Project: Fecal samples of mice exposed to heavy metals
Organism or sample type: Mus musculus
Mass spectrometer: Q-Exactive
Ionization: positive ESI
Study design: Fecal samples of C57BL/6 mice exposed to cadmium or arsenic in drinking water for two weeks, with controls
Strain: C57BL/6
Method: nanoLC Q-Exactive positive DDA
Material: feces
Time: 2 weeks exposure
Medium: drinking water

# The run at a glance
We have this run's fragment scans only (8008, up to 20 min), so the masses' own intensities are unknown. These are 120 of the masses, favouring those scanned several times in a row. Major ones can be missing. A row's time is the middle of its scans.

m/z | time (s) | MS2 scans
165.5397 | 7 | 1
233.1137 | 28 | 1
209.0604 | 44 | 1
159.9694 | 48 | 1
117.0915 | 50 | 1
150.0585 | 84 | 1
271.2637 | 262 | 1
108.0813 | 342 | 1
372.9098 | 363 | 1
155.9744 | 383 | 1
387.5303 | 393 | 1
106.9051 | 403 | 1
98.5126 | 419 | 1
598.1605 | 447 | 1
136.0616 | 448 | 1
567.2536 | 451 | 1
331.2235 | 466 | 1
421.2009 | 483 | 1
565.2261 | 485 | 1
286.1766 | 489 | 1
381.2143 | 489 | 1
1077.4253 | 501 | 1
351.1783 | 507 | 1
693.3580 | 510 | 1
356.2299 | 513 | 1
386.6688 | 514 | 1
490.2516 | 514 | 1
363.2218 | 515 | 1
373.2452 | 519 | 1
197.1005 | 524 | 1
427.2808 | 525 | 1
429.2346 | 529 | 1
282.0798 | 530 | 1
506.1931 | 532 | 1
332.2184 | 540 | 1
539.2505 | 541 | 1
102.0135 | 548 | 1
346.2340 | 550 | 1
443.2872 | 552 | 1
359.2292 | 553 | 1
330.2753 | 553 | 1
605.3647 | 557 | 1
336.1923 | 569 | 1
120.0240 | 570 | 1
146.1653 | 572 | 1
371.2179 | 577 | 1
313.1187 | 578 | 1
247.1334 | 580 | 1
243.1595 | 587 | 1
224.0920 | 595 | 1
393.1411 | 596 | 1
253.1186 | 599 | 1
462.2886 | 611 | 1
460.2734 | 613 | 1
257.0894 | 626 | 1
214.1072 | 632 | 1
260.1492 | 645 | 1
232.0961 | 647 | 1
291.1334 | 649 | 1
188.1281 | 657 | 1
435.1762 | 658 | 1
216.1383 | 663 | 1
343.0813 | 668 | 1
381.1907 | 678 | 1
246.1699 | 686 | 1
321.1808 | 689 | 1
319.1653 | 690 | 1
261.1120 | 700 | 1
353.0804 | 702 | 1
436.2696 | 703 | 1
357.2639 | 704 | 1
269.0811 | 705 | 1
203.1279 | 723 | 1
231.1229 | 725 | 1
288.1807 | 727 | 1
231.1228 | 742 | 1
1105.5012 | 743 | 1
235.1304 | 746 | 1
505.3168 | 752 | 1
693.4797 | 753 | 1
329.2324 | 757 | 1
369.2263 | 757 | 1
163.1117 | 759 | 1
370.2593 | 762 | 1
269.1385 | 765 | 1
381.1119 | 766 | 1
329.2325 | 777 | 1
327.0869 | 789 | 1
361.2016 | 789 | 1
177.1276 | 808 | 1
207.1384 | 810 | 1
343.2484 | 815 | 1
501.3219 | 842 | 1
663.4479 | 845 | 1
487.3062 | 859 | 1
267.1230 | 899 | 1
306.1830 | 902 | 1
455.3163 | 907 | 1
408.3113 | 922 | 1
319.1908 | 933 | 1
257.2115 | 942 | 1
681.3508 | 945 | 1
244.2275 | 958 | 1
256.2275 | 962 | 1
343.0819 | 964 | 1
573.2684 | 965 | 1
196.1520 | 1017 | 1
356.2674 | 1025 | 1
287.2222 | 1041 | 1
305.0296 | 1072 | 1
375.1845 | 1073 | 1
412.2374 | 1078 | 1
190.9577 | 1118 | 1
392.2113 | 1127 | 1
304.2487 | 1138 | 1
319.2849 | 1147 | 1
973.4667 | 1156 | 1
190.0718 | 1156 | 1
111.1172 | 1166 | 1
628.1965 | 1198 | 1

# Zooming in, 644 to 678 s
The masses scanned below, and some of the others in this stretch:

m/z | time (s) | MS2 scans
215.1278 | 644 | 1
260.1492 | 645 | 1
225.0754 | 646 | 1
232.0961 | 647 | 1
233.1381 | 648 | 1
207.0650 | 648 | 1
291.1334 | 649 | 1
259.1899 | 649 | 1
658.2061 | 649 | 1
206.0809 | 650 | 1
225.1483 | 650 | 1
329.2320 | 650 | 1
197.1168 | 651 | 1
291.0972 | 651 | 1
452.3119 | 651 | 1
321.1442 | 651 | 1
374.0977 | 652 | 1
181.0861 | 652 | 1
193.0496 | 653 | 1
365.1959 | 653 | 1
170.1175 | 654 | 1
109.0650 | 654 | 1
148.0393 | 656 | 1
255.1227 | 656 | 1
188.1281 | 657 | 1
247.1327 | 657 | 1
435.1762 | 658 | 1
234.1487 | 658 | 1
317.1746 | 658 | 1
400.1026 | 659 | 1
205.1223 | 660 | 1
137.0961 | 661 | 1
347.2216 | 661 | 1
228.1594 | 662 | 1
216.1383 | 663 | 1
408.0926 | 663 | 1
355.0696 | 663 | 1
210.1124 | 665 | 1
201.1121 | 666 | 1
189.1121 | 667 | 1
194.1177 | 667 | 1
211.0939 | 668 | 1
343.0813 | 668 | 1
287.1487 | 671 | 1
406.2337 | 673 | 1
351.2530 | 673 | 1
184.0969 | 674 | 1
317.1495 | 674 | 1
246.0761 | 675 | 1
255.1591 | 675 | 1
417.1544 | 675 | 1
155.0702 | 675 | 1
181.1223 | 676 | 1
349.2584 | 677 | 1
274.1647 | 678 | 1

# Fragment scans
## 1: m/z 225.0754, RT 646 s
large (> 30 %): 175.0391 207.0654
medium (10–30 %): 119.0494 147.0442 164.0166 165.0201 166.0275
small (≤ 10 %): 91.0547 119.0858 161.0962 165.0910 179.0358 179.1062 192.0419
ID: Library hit: Sinapic acid; C11H12O5; [M+H]+; COc1cc(C=CC(=O)O)cc(OC)c1O. A positional isomer or stereoisomer could give the same spectrum.
Peaks:
  91.0547 C7H7+ benzyl/tropylium
  119.0494 C8H7O+
  147.0442 C9H7O2+ coumaroyl acylium
  175.0391 C10H7O3+
  207.0654 C11H11O4+

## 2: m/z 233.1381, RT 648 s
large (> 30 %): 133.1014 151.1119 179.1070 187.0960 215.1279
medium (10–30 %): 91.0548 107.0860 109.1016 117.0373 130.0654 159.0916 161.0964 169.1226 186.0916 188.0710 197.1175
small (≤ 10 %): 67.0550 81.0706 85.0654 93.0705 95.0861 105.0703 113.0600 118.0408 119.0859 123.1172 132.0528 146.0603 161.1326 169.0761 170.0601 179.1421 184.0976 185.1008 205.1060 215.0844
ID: Composition C11H21O5+; not identified further. Confidence 0.97.
Peaks:
  67.0550 C5H7+
  81.0706 C6H9+
  91.0548 C7H7+
  93.0705 C7H9+
  105.0703 C8H9+
  107.0860 C8H11+
  109.1016 C8H13+
  123.1172 C9H15+
  133.1014 C10H13+
  151.1119 C10H15O+
  161.0964 C11H13O+
  169.1226 C10H17O2+
  179.1070 C11H15O2+
  197.1175 C11H17O3+
  215.1279 C11H19O4+

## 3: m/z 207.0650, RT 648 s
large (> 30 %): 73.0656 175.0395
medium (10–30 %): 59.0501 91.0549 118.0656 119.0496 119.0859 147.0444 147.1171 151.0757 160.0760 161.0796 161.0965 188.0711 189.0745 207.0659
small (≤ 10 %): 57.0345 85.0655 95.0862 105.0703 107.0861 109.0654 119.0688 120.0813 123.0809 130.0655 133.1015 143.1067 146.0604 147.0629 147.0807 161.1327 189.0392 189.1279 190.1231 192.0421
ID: Elutes with scan 1, and together they fit one molecule, C11H12O5, as [M+H]+ there and [M+H-H2O]+ here. That would make the ion C11H11O4+.

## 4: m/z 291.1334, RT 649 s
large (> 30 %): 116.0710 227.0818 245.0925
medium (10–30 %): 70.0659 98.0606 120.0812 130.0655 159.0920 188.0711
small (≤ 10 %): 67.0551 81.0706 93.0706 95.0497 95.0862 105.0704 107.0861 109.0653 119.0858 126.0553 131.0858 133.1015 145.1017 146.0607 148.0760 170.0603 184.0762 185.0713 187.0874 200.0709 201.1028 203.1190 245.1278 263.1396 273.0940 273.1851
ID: Tentative composition C15H19N2O4+. This spectrum alone may not be enough to confirm it. Confidence 0.79.
Candidates for C15H18N2O4 [M+H]+, with the chance of each:
  COC(=O)CCC1NC(=O)C(Cc2ccccc2)NC1=O (46%)
  none of these (54%)
Peaks:
  70.0659 C4H8N+
  81.0706 C6H9+
  98.0606 C5H8NO+
  109.0653 C7H9O+
  116.0710 C5H10NO2+
  120.0812 C8H10N+
  126.0553 C6H8NO2+
  130.0655 C9H8N+
  148.0760 C9H10NO+
  159.0920 C10H11N2+
  170.0603 C11H8NO+
  184.0762 C12H10NO+
  185.0713 C11H9N2O+
  188.0711 C11H10NO2+
  201.1028 C12H13N2O+
  227.0818 C13H11N2O2+
  245.0925 C13H13N2O3+
  263.1396 C14H19N2O3+

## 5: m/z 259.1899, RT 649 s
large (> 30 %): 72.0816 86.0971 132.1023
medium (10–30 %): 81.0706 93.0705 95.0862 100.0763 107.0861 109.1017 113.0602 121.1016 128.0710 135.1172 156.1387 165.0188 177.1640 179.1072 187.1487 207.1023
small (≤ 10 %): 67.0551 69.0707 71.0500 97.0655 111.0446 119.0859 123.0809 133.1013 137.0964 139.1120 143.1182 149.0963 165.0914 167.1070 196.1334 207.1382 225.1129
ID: Fragments with one fitting formula: 113.0602 C6H9O2+, 109.1017 C8H13+, 97.0655 C6H9O+, 95.0862 C7H11+, 86.0971 C5H12N+, 81.0706 C6H9+, 72.0816 C4H10N+, 71.0500 C4H7O+, 69.0707 C5H9+, 67.0551 C5H7+. Commonly read as 86.0971 (leucine or isoleucine immonium), though other structures fit.

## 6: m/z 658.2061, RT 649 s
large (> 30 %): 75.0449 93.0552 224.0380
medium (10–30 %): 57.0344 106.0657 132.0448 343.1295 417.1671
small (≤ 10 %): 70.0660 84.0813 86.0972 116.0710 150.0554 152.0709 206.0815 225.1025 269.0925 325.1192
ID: Fragments with one fitting formula: 106.0657 C7H8N+, 93.0552 C3H9O3+, 75.0449 C3H7O2+, 57.0344 C3H5O+.

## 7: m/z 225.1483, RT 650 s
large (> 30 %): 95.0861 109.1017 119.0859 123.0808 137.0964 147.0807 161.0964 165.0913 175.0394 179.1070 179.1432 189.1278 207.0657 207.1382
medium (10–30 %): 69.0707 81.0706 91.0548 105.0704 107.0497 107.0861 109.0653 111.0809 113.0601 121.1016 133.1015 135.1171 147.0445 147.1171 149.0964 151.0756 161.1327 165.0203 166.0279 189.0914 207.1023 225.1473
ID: Likely formula C13H20O3 ([M+H]+, ion C13H21O3+). Confidence 0.74.
Peaks:
  69.0707 C5H9+
  81.0706 C6H9+
  91.0548 C7H7+
  95.0861 C7H11+
  105.0704 C8H9+
  107.0497 C7H7O+
  107.0861 C8H11+
  109.0653 C7H9O+
  109.1017 C8H13+
  111.0809 C7H11O+
  113.0601 C6H9O2+
  119.0859 C9H11+
  121.1016 C9H13+
  123.0808 C8H11O+
  133.1015 C10H13+
  135.1171 C10H15+
  137.0964 C9H13O+
  147.0807 C10H11O+
  147.1171 C11H15+
  149.0964 C10H13O+
  151.0756 C9H11O2+
  161.0964 C11H13O+
  161.1327 C12H17+
  165.0913 C10H13O2+
  179.1070 C11H15O2+
  179.1432 C12H19O+
  189.1278 C13H17O+
  207.1382 C13H19O2+
  225.1473 precursor

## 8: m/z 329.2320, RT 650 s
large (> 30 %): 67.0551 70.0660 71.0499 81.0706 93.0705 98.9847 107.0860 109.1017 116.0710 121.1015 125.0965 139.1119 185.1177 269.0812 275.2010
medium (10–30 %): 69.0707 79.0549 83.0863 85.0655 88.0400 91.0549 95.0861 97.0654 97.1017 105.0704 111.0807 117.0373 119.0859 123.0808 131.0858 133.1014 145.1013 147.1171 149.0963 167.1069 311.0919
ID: Mass differences fit 3 H2O to 275.2010. Fragments with one fitting formula: 133.1014 C10H13+, 131.0858 C10H11+, 121.1015 C9H13+, 119.0859 C9H11+, 116.0710 C5H10NO2+, 109.1017 C8H13+, 107.0860 C8H11+, 105.0704 C8H9+, 97.1017 C7H13+, 97.0654 C6H9O+, 95.0861 C7H11+, 93.0705 C7H9+, 91.0549 C7H7+, 88.0400 C3H6NO2+, 85.0655 C5H9O+, 83.0863 C6H11+, 81.0706 C6H9+, 79.0549 C6H7+, 71.0499 C4H7O+, 70.0660 C4H8N+, 69.0707 C5H9+, 67.0551 C5H7+. Commonly read as 91.0549 (benzyl or tropylium), 70.0660 (proline immonium), though other structures fit.

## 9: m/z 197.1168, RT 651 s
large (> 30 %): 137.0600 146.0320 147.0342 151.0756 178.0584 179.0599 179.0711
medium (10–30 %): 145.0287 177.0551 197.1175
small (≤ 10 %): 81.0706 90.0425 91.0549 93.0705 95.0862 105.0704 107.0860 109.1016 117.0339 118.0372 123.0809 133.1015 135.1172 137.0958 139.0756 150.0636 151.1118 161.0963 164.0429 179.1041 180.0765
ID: Tentative composition C11H17O3+. Some main peaks are unassigned, so the spectrum may be mixed.

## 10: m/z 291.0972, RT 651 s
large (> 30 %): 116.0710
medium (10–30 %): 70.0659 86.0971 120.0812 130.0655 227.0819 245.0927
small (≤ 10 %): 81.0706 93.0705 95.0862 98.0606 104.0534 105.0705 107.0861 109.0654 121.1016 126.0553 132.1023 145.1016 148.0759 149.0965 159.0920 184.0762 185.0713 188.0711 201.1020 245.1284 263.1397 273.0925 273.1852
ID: [M+H]+ of C14H14N2O5; probably Malonyltryptophan, O=C(O)CC(=O)NC(Cc1c[nH]c2ccccc12)C(=O)O or a near isomer. Confidence 0.72.
Candidates for C14H14N2O5 [M+H]+, with the chance of each:
  Malonyltryptophan, O=C(O)CC(=O)NC(Cc1c[nH]c2ccccc12)C(=O)O (20%)
  none of these (80%)
Peaks:
  70.0659 C4H8N+
  81.0706 C6H9+
  116.0710 C5H10NO2+
  120.0812 C8H10N+
  130.0655 C9H8N+
  148.0759 C9H10NO+
  159.0920 C10H11N2+
  188.0711 C11H10NO2+
  227.0819 C13H11N2O2+
  245.0927 C13H13N2O3+

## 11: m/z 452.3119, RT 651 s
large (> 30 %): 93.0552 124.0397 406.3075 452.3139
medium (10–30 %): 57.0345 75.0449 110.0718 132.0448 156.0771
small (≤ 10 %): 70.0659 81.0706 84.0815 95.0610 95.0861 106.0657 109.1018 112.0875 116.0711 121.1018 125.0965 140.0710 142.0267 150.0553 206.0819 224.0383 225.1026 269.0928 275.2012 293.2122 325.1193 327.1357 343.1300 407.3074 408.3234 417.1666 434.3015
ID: Likely formula C24H41N3O5 ([M+H]+, ion C24H42N3O5+). Confidence 0.78.
Candidates for C24H41N3O5 [M+H]+, with the chance of each:
  O=C(O)CCCCCCCCCCCCCCCCC(=O)NC(Cc1cnc[nH]1)C(=O)O (in silico) (13%)
  O=C(CCCCCCCC1OC1CCCCCCCCO)NC(Cc1cnc[nH]1)C(=O)O (in silico) (4%)
  none of these (83%)
Peaks:
  57.0345 C3H5O+
  75.0449 C3H7O2+
  84.0815 C5H10N+
  93.0552 C3H9O3+
  106.0657 C7H8N+
  110.0718 C5H8N3+
  112.0875 C5H10N3+
  124.0397 C6H6NO2+
  132.0448 C8H6NO+
  142.0267 C6H6O4+•
  150.0553 C8H8NO2+
  156.0771 C6H10N3O2+
  225.1026 C14H13N2O+
  293.2122 C18H29O3+
  406.3075 C23H40N3O3+
  408.3234 C23H42N3O3+
  434.3015 C24H40N3O4+
  452.3139 precursor

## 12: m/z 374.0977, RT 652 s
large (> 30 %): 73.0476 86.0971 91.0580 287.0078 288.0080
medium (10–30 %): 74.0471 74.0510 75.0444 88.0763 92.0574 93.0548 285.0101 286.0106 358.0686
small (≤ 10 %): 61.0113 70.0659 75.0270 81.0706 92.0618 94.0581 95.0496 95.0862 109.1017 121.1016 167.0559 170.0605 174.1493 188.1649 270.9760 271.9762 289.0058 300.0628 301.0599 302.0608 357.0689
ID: Fragments with one fitting formula: 93.0548 C3H9O3+, 88.0763 C4H10NO+, 86.0971 C5H12N+, 75.0444 C3H7O2+. Commonly read as 86.0971 (leucine or isoleucine immonium), though other structures fit.

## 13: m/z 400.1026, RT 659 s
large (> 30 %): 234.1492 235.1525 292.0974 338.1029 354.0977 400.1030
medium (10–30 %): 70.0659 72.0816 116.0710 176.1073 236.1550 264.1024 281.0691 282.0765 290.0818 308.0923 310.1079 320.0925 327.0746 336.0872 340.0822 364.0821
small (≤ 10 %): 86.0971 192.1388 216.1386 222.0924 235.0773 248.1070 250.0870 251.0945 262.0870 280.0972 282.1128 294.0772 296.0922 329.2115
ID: Likely formula C20H17NO8 ([M+H]+, ion C20H18NO8+). Confidence 0.86.
Peaks:
  70.0659 C4H8N+
  72.0816 C4H10N+
  116.0710 C5H10NO2+
  222.0924 C15H12NO+
  235.0773 C16H11O2+
  248.1070 C17H14NO+
  250.0870 C16H12NO2+
  262.0870 C17H12NO2+
  264.1024 C17H14NO2+
  280.0972 C17H14NO3+
  281.0691 C16H11NO4+•
  282.0765 C16H12NO4+
  282.1128 C17H16NO3+
  290.0818 C18H12NO3+
  292.0974 C18H14NO3+
  294.0772 C17H12NO4+
  296.0922 C17H14NO4+
  308.0923 C18H14NO4+
  310.1079 C18H16NO4+
  320.0925 C19H14NO4+
  327.0746 C17H13NO6+•
  336.0872 C19H14NO5+
  338.1029 C19H16NO5+
  340.0822 C18H14NO6+
  354.0977 C19H16NO6+
  364.0821 C20H14NO6+
  400.1030 precursor

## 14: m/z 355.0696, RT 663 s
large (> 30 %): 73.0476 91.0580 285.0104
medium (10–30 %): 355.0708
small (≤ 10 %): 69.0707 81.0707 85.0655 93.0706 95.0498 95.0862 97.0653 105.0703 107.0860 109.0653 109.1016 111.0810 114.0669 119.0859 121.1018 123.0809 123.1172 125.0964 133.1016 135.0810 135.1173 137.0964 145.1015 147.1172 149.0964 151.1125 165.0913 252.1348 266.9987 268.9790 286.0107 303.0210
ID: Likely siloxane background ion. Confidence 0.95.

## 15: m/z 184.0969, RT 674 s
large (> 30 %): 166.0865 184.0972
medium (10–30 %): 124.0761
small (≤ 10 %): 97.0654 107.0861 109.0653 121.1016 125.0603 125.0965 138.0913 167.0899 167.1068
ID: Composition C9H14NO3+; not identified further. Confidence 1.00.
Peaks:
  124.0761 C7H10NO+
  125.0965 C8H13O+
  166.0865 C9H12NO2+
  184.0972 precursor

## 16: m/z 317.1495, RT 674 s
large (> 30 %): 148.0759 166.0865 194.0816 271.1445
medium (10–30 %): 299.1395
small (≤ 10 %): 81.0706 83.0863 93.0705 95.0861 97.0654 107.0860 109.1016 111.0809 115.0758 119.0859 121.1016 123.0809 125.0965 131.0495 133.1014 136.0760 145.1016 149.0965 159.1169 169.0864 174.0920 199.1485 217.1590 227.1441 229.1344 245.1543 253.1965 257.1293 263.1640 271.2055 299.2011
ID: Composition C17H21N2O4+; not identified further. Confidence 0.99.
Peaks:
  81.0706 C6H9+
  95.0861 C7H11+
  97.0654 C6H9O+
  107.0860 C8H11+
  109.1016 C8H13+
  111.0809 C7H11O+
  121.1016 C9H13+
  123.0809 C8H11O+
  125.0965 C8H13O+
  131.0495 C9H7O+
  133.1014 C10H13+
  136.0760 C8H10NO+
  148.0759 C9H10NO+
  166.0865 C9H12NO2+
  169.0864 C9H13O3+
  194.0816 C10H12NO3+
  229.1344 C14H17N2O+
  245.1543 C16H21O2+
  257.1293 C15H17N2O2+
  271.1445 C16H19N2O2+
  299.1395 C17H19N2O3+

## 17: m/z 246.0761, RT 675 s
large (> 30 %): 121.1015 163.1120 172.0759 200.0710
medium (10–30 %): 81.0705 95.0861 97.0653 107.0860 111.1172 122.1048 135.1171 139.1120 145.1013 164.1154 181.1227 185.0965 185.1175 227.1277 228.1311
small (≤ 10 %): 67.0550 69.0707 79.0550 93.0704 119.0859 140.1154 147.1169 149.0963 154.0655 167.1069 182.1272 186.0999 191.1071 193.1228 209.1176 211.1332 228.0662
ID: Likely formula C13H11NO4 ([M+H]+, ion C13H12NO4+).

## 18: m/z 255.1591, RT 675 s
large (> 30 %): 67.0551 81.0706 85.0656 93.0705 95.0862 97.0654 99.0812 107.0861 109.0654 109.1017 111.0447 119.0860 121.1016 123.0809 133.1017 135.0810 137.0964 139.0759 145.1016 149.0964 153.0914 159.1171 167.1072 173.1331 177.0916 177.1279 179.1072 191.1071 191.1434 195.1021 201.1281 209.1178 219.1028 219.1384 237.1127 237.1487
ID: Composition C14H23O4+; not identified further. Confidence 1.00.
Peaks:
  67.0551 C5H7+
  81.0706 C6H9+
  85.0656 C5H9O+
  93.0705 C7H9+
  95.0862 C7H11+
  97.0654 C6H9O+
  99.0812 C6H11O+
  107.0861 C8H11+
  109.0654 C7H9O+
  109.1017 C8H13+
  111.0447 C6H7O2+
  119.0860 C9H11+
  121.1016 C9H13+
  123.0809 C8H11O+
  133.1017 C10H13+
  135.0810 C9H11O+
  137.0964 C9H13O+
  139.0759 C8H11O2+
  145.1016 C11H13+
  149.0964 C10H13O+
  153.0914 C9H13O2+
  159.1171 C12H15+
  167.1072 C10H15O2+
  173.1331 C13H17+
  177.0916 C11H13O2+
  177.1279 C12H17O+
  179.1072 C11H15O2+
  191.1071 C12H15O2+
  191.1434 C13H19O+
  195.1021 C11H15O3+
  201.1281 C14H17O+
  209.1178 C12H17O3+
  219.1384 C14H19O2+
  237.1487 C14H21O3+

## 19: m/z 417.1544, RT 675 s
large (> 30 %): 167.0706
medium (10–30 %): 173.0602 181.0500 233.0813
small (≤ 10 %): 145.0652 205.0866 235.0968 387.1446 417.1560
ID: Composition C22H25O8+; not identified further. Confidence 0.99. Class: Furanoid lignans.
Candidates for C22H26O9 [M+H-H2O]+, with the chance of each:
  Ciwujiatone, COc1cc(C(=O)C2COC(c3cc(OC)c(O)c(OC)c3)C2CO)cc(OC)c1O (34%)
  none of these (66%)
Peaks:
  167.0706 C9H11O3+
  173.0602 C11H9O2+
  181.0500 C9H9O4+
  205.0866 C12H13O3+
  233.0813 C13H13O4+
  235.0968 C13H15O4+
  387.1446 C21H23O7+
  417.1560 precursor

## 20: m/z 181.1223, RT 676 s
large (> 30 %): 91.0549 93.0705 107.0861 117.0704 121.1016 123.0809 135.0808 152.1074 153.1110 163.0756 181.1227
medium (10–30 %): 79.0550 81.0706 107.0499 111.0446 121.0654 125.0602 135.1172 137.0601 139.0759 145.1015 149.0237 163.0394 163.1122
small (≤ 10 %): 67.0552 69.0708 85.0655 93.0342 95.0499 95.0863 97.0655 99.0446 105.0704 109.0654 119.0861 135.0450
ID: Composition C11H17O2+; not identified further. Confidence 1.00.
Peaks:
  67.0552 C5H7+
  69.0708 C5H9+
  79.0550 C6H7+
  81.0706 C6H9+
  85.0655 C5H9O+
  91.0549 C7H7+
  93.0342 C6H5O+
  93.0705 C7H9+
  95.0499 C6H7O+
  95.0863 C7H11+
  97.0655 C6H9O+
  99.0446 C5H7O2+
  105.0704 C8H9+
  107.0499 C7H7O+
  107.0861 C8H11+
  109.0654 C7H9O+
  111.0446 C6H7O2+
  117.0704 C9H9+
  119.0861 C9H11+
  121.0654 C8H9O+
  121.1016 C9H13+
  123.0809 C8H11O+
  125.0602 C7H9O2+
  135.0808 C9H11O+
  135.1172 C10H15+
  137.0601 C8H9O2+
  139.0759 C8H11O2+
  145.1015 C11H13+
  163.1122 C11H15O+
  181.1227 precursor

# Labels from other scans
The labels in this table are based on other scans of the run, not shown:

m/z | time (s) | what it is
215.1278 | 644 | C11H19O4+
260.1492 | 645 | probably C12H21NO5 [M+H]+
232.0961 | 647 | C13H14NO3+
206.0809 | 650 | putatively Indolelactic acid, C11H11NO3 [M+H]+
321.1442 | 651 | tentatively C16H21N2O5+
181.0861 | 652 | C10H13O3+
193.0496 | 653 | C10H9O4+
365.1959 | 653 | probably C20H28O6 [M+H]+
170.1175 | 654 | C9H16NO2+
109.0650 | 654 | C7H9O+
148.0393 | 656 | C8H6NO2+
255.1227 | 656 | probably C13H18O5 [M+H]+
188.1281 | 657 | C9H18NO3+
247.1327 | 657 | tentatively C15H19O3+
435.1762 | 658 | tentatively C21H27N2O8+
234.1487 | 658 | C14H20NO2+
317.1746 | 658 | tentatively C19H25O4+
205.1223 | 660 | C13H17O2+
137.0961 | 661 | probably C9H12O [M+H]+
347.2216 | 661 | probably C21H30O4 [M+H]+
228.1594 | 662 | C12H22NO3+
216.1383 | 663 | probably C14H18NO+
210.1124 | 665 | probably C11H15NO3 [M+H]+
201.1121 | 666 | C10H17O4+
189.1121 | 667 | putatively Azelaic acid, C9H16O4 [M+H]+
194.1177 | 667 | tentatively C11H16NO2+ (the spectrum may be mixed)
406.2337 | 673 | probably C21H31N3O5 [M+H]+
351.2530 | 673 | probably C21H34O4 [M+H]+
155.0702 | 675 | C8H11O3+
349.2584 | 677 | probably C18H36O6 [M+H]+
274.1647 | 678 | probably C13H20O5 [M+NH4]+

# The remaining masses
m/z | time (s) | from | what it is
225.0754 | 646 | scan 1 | putatively Sinapic acid, C11H12O5 [M+H]+
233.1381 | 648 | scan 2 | C11H21O5+
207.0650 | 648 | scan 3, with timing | probably [M+H-H2O]+ of the molecule that gives 225.0754 (putatively Sinapic acid)
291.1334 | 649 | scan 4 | tentatively C15H19N2O4+
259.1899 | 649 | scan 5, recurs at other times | unassigned (perhaps background, or a peak's tail)
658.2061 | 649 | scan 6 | unassigned
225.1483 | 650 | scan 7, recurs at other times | probably C13H20O3 [M+H]+ (perhaps background, or a peak's tail)
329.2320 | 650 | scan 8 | unassigned
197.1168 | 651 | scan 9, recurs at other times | tentatively C11H17O3+ (the spectrum may be mixed) (perhaps background, or a peak's tail)
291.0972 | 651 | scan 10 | likely Malonyltryptophan or an isomer, C14H14N2O5 [M+H]+
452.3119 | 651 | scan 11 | probably C24H41N3O5 [M+H]+
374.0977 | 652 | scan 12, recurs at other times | unassigned (perhaps background, or a peak's tail)
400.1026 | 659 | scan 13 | probably C20H17NO8 [M+H]+
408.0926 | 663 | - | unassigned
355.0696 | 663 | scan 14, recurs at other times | probably a siloxane background ion (perhaps background, or a peak's tail)
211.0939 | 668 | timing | probably [M+Na]+ of the molecule that gives 189.1121 (putatively Azelaic acid)
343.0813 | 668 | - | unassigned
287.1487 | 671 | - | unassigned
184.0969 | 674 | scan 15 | C9H14NO3+
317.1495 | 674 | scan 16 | C17H21N2O4+
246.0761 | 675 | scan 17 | probably C13H11NO4 [M+H]+
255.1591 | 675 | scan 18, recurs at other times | C14H23O4+ (perhaps background, or a peak's tail)
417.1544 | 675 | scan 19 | C22H25O8+
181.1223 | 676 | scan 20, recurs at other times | C11H17O2+ (perhaps background, or a peak's tail)

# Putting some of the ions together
- At 646 s, 2 masses probably come from one molecule, putatively Sinapic acid (C11H12O5): 225.0754 [M+H]+ and 207.0650 [M+H-H2O]+.
- At 667 s, 2 masses probably come from one molecule, putatively Azelaic acid (C9H16O4): 189.1121 [M+H]+ and 211.0939 [M+Na]+.